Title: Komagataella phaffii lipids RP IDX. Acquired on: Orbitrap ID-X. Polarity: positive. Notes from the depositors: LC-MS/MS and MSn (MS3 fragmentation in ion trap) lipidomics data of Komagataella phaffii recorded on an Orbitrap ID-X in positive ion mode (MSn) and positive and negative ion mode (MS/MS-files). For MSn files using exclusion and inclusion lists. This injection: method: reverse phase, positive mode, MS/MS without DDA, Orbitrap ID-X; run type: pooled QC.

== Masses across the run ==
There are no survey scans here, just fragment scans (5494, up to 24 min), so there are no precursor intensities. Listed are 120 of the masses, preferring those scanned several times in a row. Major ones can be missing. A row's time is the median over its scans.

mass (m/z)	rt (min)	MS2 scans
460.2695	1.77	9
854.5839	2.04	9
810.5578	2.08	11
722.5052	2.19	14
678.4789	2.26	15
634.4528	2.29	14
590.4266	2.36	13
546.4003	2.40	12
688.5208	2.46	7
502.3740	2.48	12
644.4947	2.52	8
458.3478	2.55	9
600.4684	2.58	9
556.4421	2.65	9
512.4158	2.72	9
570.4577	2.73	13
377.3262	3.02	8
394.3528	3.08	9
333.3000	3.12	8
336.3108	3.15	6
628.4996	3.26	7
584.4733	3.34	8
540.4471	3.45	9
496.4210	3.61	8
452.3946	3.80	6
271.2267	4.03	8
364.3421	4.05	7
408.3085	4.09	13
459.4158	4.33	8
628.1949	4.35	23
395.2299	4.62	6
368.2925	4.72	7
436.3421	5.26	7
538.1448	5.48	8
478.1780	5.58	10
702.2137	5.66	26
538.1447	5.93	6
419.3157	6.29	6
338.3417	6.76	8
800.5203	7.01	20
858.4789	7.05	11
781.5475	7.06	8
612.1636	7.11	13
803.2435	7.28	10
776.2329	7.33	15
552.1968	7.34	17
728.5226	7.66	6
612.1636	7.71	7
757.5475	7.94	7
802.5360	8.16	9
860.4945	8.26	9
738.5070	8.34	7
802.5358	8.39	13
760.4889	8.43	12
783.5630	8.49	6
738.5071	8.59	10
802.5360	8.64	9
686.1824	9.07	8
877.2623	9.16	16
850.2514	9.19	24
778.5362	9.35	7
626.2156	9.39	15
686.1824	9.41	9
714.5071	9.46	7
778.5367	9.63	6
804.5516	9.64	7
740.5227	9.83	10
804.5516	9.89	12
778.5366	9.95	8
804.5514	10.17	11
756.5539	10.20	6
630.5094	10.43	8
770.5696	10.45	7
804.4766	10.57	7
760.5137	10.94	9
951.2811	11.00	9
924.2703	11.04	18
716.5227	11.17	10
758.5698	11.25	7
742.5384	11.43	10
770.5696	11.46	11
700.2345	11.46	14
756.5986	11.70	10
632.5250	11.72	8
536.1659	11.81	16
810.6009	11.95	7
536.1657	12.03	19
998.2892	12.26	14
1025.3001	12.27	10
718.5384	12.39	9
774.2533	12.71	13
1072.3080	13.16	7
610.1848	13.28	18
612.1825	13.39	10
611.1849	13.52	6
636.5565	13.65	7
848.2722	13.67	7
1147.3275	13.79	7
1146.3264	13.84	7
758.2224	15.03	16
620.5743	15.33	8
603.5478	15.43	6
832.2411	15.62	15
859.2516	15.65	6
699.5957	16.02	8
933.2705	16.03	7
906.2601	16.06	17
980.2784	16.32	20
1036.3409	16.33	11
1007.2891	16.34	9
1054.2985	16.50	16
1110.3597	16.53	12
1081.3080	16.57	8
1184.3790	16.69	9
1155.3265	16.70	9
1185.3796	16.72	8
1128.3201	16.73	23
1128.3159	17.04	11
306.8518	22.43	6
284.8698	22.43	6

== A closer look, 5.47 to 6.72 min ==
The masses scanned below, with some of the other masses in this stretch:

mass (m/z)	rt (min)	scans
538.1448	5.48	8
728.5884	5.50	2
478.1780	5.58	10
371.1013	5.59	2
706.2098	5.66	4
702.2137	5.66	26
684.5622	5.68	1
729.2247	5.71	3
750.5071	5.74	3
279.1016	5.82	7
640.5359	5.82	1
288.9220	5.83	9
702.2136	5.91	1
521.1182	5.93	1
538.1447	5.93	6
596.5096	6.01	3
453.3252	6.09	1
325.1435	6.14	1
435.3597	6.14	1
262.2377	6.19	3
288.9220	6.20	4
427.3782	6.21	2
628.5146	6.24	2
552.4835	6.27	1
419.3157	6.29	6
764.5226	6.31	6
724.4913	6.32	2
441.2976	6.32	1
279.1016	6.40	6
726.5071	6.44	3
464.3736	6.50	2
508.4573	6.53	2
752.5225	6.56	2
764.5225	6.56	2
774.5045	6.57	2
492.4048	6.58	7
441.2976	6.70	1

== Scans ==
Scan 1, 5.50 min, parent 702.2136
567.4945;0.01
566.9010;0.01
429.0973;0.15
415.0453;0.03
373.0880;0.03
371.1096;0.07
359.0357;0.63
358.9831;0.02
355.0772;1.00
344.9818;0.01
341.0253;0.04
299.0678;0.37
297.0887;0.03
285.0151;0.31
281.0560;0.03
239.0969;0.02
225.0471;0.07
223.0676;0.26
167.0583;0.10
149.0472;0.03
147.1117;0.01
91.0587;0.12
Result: Reads as siloxane background ion. A better scan would help confirm this. Estimated probability 0.93.

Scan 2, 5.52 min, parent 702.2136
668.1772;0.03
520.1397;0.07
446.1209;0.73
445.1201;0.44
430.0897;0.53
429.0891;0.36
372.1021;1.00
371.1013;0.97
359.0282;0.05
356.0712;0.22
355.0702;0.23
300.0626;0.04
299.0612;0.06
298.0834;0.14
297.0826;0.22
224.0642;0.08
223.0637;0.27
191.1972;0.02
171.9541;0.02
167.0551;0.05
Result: Reads as siloxane background ion. Estimated probability 0.95.

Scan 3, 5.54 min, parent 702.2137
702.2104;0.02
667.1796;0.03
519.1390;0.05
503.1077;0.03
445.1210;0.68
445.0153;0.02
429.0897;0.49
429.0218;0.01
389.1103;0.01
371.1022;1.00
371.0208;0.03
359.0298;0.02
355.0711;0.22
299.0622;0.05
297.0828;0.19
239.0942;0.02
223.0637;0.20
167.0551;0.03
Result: Reads as siloxane background ion. Estimated probability 0.95.

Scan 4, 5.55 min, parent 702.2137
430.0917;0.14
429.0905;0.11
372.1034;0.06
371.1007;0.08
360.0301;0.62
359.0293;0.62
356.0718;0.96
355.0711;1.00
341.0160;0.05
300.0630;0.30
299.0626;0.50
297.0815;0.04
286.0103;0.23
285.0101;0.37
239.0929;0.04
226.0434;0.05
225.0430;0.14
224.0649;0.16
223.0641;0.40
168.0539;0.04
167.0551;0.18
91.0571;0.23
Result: Reads as siloxane background ion. Estimated probability 0.95.

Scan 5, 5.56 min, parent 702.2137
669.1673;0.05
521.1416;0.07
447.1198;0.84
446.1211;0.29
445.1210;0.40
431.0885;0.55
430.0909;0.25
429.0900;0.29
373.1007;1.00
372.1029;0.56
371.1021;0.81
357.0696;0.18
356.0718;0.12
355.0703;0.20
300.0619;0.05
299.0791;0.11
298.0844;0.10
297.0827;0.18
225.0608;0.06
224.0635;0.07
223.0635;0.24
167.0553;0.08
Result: Reads as siloxane background ion. A better scan would help confirm this. Estimated probability 0.93.

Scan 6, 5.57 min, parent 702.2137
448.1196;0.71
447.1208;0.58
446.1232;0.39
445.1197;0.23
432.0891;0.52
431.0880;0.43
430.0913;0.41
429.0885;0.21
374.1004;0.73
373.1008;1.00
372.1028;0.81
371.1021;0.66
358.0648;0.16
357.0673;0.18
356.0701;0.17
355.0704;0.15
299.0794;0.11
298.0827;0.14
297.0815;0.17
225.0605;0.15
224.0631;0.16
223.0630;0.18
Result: Reads as siloxane background ion. A better scan would help confirm this. Estimated probability 0.93.

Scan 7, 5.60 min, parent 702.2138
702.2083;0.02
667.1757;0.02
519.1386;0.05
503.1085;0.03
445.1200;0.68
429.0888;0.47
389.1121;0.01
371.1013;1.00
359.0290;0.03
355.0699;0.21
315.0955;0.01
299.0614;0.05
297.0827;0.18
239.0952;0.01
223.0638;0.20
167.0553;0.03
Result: Reads as siloxane background ion. Estimated probability 0.95.

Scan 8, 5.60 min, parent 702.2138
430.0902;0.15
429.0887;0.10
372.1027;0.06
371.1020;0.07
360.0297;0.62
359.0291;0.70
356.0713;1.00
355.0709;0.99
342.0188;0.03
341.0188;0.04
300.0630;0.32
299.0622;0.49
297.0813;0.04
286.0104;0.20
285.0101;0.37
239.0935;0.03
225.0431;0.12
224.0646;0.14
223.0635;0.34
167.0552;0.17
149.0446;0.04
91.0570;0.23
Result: Reads as siloxane background ion. Estimated probability 0.95.

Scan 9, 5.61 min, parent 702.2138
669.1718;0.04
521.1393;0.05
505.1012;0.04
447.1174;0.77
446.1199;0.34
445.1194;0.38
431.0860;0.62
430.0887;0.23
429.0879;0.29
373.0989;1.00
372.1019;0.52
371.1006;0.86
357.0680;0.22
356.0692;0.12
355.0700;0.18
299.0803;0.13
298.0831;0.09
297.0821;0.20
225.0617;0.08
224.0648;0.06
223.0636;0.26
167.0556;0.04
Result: Reads as siloxane background ion. A better scan would help confirm this. Estimated probability 0.93.

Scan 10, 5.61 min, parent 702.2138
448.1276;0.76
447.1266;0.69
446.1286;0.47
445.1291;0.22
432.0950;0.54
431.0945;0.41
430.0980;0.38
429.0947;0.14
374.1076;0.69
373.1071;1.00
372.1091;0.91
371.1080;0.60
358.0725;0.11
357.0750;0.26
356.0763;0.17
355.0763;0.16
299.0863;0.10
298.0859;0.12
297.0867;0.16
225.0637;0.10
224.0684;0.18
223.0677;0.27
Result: Reads as siloxane background ion. A better scan would help confirm this. Estimated probability 0.93.

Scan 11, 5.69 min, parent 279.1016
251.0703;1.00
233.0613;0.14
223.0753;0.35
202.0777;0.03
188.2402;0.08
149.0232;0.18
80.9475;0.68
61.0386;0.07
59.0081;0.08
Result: Ion formula probably C18H15O3+. Estimated probability 0.67.
Fragment ions: 149.0232 C8H5O3+; 223.0753 C15H11O2+ (C3H4O lost); 251.0703 C16H11O3+ (C2H4 lost)

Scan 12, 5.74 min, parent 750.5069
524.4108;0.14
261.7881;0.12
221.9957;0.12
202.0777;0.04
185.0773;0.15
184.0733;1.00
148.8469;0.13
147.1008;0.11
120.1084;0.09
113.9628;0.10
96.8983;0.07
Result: Fragments are those of a phosphatidylcholine. Mass fits PC 34:6, C42H72NO8P, as [M+H]+.
Fragment ions: 147.1008 C7H15O3+; 184.0733 C5H15NO4P+

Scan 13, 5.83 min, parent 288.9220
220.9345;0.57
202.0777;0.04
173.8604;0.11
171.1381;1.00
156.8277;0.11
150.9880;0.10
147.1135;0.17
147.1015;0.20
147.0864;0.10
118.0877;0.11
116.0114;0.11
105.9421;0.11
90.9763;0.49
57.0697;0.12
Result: Small ions: 57.0697 C4H9+. Formula: undetermined. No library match.

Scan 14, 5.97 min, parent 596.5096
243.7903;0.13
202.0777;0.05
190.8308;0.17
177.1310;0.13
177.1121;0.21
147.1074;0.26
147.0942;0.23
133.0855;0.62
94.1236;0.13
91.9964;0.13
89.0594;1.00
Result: Ion formula probably C32H70NO8+. The call may need more than this one scan. Estimated probability 0.69.
Candidates for C32H66O8 [M+NH4]+, with the chance of each: CCCCCCCCCCCCCCCCCCOCCOCCOCCOCCOCCOCCOCCO (33%); not listed (67%)

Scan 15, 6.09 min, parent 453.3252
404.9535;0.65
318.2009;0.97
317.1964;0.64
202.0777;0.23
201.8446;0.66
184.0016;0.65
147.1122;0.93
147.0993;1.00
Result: Ion formula probably C22H46NO8+. What was isolated is the M+1 isotope of that ion.

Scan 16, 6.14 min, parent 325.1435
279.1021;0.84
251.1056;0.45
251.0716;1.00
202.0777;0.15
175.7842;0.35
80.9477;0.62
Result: Ion C20H21O4+, likely [M+H]+ of C20H20O4; structure open.

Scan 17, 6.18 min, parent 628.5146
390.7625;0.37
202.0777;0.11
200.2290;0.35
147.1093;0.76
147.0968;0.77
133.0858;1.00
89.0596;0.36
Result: Small ions: 133.0858 C6H13O3+, 89.0596 C4H9O2+. Commonly read as 133.0858 (polyethylene glycol unit), 89.0596 (polyethylene glycol unit), though other structures fit. Formula: undetermined. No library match.

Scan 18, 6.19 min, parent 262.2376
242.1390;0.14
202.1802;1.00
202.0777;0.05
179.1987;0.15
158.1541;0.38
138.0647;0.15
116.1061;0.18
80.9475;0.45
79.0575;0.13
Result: Ion C14H32NO3+, likely [M+H]+ of C14H31NO3; structure open. Estimated probability 0.72.
Candidates for C14H31NO3 [M+H]+, with the chance of each: 2-ethoxy-N,N-bis(2-propan-2-yloxyethyl)ethanamine, CCOCCN(CCOC(C)C)CCOC(C)C (9%); CCCOCCN(CCOCC)CCOCCC (in silico) (8%); not listed (83%)
Fragment ions: 116.1061 C6H14NO+; 158.1541 C9H20NO+; 202.1802 C11H24NO2+ (C3H8O lost)

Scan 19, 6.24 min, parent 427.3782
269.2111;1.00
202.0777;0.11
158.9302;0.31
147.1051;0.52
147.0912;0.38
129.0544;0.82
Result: Ion C26H51O4+, likely [M+H]+ of C26H50O4; structure open. Estimated probability 0.95.
Candidates for C26H50O4 [M+H]+, with the chance of each: bis(8-methylnonyl) hexanedioate, CC(C)CCCCCCCOC(=O)CCCCC(=O)OCCCCCCCC(C)C (9%); didecyl hexanedioate, CCCCCCCCCCOC(=O)CCCCC(=O)OCCCCCCCCCC (3%); not listed (88%)
Fragment ions: 129.0544 C6H9O3+; 269.2111 C16H29O3+

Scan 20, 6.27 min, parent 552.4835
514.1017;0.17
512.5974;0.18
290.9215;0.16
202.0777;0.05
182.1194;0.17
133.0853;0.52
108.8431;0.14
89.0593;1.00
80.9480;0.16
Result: Ion formula probably C30H66NO7+. Estimated probability 0.63.
Candidates for C30H62O7 [M+NH4]+, with the chance of each: CCCCCCCCCCCCCCCCCCOCCOCCOCCOCCOCCOCCO (26%); not listed (74%)

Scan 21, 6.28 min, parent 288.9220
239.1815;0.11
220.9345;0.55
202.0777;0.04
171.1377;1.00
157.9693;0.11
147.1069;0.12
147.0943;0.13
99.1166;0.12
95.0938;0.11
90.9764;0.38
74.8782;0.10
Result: Formula: undetermined. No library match.

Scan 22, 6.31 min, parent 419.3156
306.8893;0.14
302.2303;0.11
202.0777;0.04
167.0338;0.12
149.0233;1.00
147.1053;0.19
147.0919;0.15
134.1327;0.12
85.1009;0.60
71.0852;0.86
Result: [M+H]+ of C26H42O4; probably Diisononyl phthalate, CC(C)CCCCCCOC(=O)c1ccccc1C(=O)OCCCCCCC(C)C or a near isomer. Estimated probability 0.81.
Candidates for C26H42O4 [M+H]+, with the chance of each: Diisononyl phthalate, CC(C)CCCCCCOC(=O)c1ccccc1C(=O)OCCCCCCC(C)C (41%); Bis(3,5,5-trimethylhexyl) phthalate, CC(CCOC(=O)c1ccccc1C(=O)OCCC(C)CC(C)(C)C)CC(C)(C)C (9%); bis(2,4-dimethylheptyl) benzene-1,2-dicarboxylate, CCCC(C)CC(C)COC(=O)c1ccccc1C(=O)OCC(C)CC(C)CCC (5%); Dinonyl phthalate, CCCCCCCCCOC(=O)c1ccccc1C(=O)OCCCCCCCCC (4%); not listed (41%)
Fragment ions: 71.0852 C5H11+; 85.1009 C6H13+; 149.0233 C8H5O3+; 167.0338 C8H7O4+

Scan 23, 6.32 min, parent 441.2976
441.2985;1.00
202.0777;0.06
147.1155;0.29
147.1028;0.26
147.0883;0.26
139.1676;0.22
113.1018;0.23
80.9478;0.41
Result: Elutes with scan 22, and the two masses fit one molecule, C26H42O4, as [M+H]+ there and [M+Na]+ here. That would make the ion C26H42NaO4+.

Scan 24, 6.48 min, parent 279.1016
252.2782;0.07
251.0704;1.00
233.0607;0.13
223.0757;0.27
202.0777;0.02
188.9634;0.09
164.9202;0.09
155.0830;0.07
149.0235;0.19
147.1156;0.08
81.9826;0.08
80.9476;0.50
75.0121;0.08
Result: Ion formula probably C18H15O3+. The call may need more than this one scan. Estimated probability 0.84.
Candidates for C18H14O3 [M+H]+, with the chance of each: 2-ethoxy-3-phenylnaphthalene-1,4-dione, CCOC1=C(c2ccccc2)C(=O)c2ccccc2C1=O (18%); not listed (82%)
Fragment ions: 149.0235 C8H5O3+; 223.0757 C15H11O2+ (C3H4O lost); 251.0704 C16H11O3+ (C2H4 lost)

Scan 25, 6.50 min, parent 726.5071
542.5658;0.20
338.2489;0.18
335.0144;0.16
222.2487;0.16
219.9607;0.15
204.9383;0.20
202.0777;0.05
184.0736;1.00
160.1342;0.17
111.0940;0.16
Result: [M+H]+ of PC 32:4, C40H72NO8P (rule-based lipid annotation).
Fragment ions: 184.0736 C5H15NO4P+; 542.5658 C38H72N+

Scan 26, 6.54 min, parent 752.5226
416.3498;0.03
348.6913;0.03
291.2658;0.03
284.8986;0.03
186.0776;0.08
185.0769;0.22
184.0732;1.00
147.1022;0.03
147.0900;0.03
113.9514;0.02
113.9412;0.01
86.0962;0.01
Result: Fragments are those of a phosphatidylcholine. Mass fits PC 34:5, C42H74NO8P, as [M+H]+.
Fragment ions: 184.0732 C5H15NO4P+

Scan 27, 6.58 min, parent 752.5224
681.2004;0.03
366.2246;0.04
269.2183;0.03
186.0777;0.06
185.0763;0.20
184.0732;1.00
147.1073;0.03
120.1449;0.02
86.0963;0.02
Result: PC 34:5, C42H74NO8P, [M+H]+; phosphatidylcholine by its class-specific fragments.
Fragment ions: 184.0732 C5H15NO4P+

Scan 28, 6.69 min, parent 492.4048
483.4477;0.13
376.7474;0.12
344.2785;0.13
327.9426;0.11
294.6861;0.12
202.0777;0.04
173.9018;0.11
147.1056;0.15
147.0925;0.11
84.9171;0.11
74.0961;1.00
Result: Small ions: 74.0961 C4H12N+. Formula candidates: C30H54NO4+, score 0.40. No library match.

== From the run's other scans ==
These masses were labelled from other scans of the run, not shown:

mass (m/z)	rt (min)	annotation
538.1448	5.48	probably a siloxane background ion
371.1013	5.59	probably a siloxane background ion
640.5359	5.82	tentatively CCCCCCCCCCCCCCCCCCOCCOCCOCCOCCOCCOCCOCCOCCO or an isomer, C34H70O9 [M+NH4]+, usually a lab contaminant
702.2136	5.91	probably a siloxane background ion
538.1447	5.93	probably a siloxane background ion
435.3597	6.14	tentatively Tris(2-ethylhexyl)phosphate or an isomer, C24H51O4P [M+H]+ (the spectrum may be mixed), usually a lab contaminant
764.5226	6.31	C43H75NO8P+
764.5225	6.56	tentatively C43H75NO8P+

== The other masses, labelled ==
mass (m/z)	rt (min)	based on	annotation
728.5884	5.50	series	probably an ethoxylated polymer, one of a series with steps of C2H4O
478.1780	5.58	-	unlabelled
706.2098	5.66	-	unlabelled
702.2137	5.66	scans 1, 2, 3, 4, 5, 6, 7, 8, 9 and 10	probably a siloxane background ion
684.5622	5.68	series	probably an ethoxylated polymer, one of a series with steps of C2H4O
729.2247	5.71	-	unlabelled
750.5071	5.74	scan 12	PC 34:6, C42H72NO8P [M+H]+
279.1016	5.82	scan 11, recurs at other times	tentatively C18H15O3+ (perhaps background, or a peak's tail)
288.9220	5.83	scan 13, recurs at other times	unlabelled (perhaps background, or a peak's tail)
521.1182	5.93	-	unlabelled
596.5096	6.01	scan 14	tentatively C32H70NO8+, in a PEG-type series, so probably a contaminant
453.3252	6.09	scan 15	perhaps an isotope peak of C22H46NO8+
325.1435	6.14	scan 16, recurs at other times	probably C20H20O4 [M+H]+ (perhaps background, or a peak's tail)
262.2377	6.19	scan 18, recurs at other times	probably C14H31NO3 [M+H]+ (perhaps background, or a peak's tail)
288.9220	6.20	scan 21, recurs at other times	unlabelled (perhaps background, or a peak's tail)
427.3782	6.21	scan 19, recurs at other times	probably C26H50O4 [M+H]+ (perhaps background, or a peak's tail)
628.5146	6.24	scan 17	unlabelled
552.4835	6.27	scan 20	tentatively C30H66NO7+, in a PEG-type series, so probably a contaminant
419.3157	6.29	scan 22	likely Diisononyl phthalate or an isomer, C26H42O4 [M+H]+, usually a lab contaminant
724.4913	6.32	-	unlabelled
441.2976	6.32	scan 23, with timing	probably [M+Na]+ of the molecule that gives 419.3157 (likely Diisononyl phthalate or an isomer), usually a lab contaminant
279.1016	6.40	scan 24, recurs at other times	tentatively C18H15O3+ (perhaps background, or a peak's tail)
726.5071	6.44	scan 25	PC 32:4, C40H72NO8P [M+H]+
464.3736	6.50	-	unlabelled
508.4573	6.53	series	probably an ethoxylated polymer, one of a series with steps of C2H4O
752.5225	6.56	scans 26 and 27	PC 34:5, C42H74NO8P [M+H]+
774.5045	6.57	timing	probably [M+Na]+ of the molecule that gives 752.5225 (PC 34:5)
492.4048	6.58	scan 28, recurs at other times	unlabelled (perhaps background, or a peak's tail)
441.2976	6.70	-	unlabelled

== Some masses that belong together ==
- At 6.29 min, 2 masses probably come from one molecule, likely Diisononyl phthalate or an isomer (C26H42O4), usually a lab contaminant: 419.3157 [M+H]+ and 441.2976 [M+Na]+.
- At 6.56 min, 2 masses probably come from one molecule, PC 34:5 (C42H74NO8P): 752.5225 [M+H]+ and 774.5045 [M+Na]+.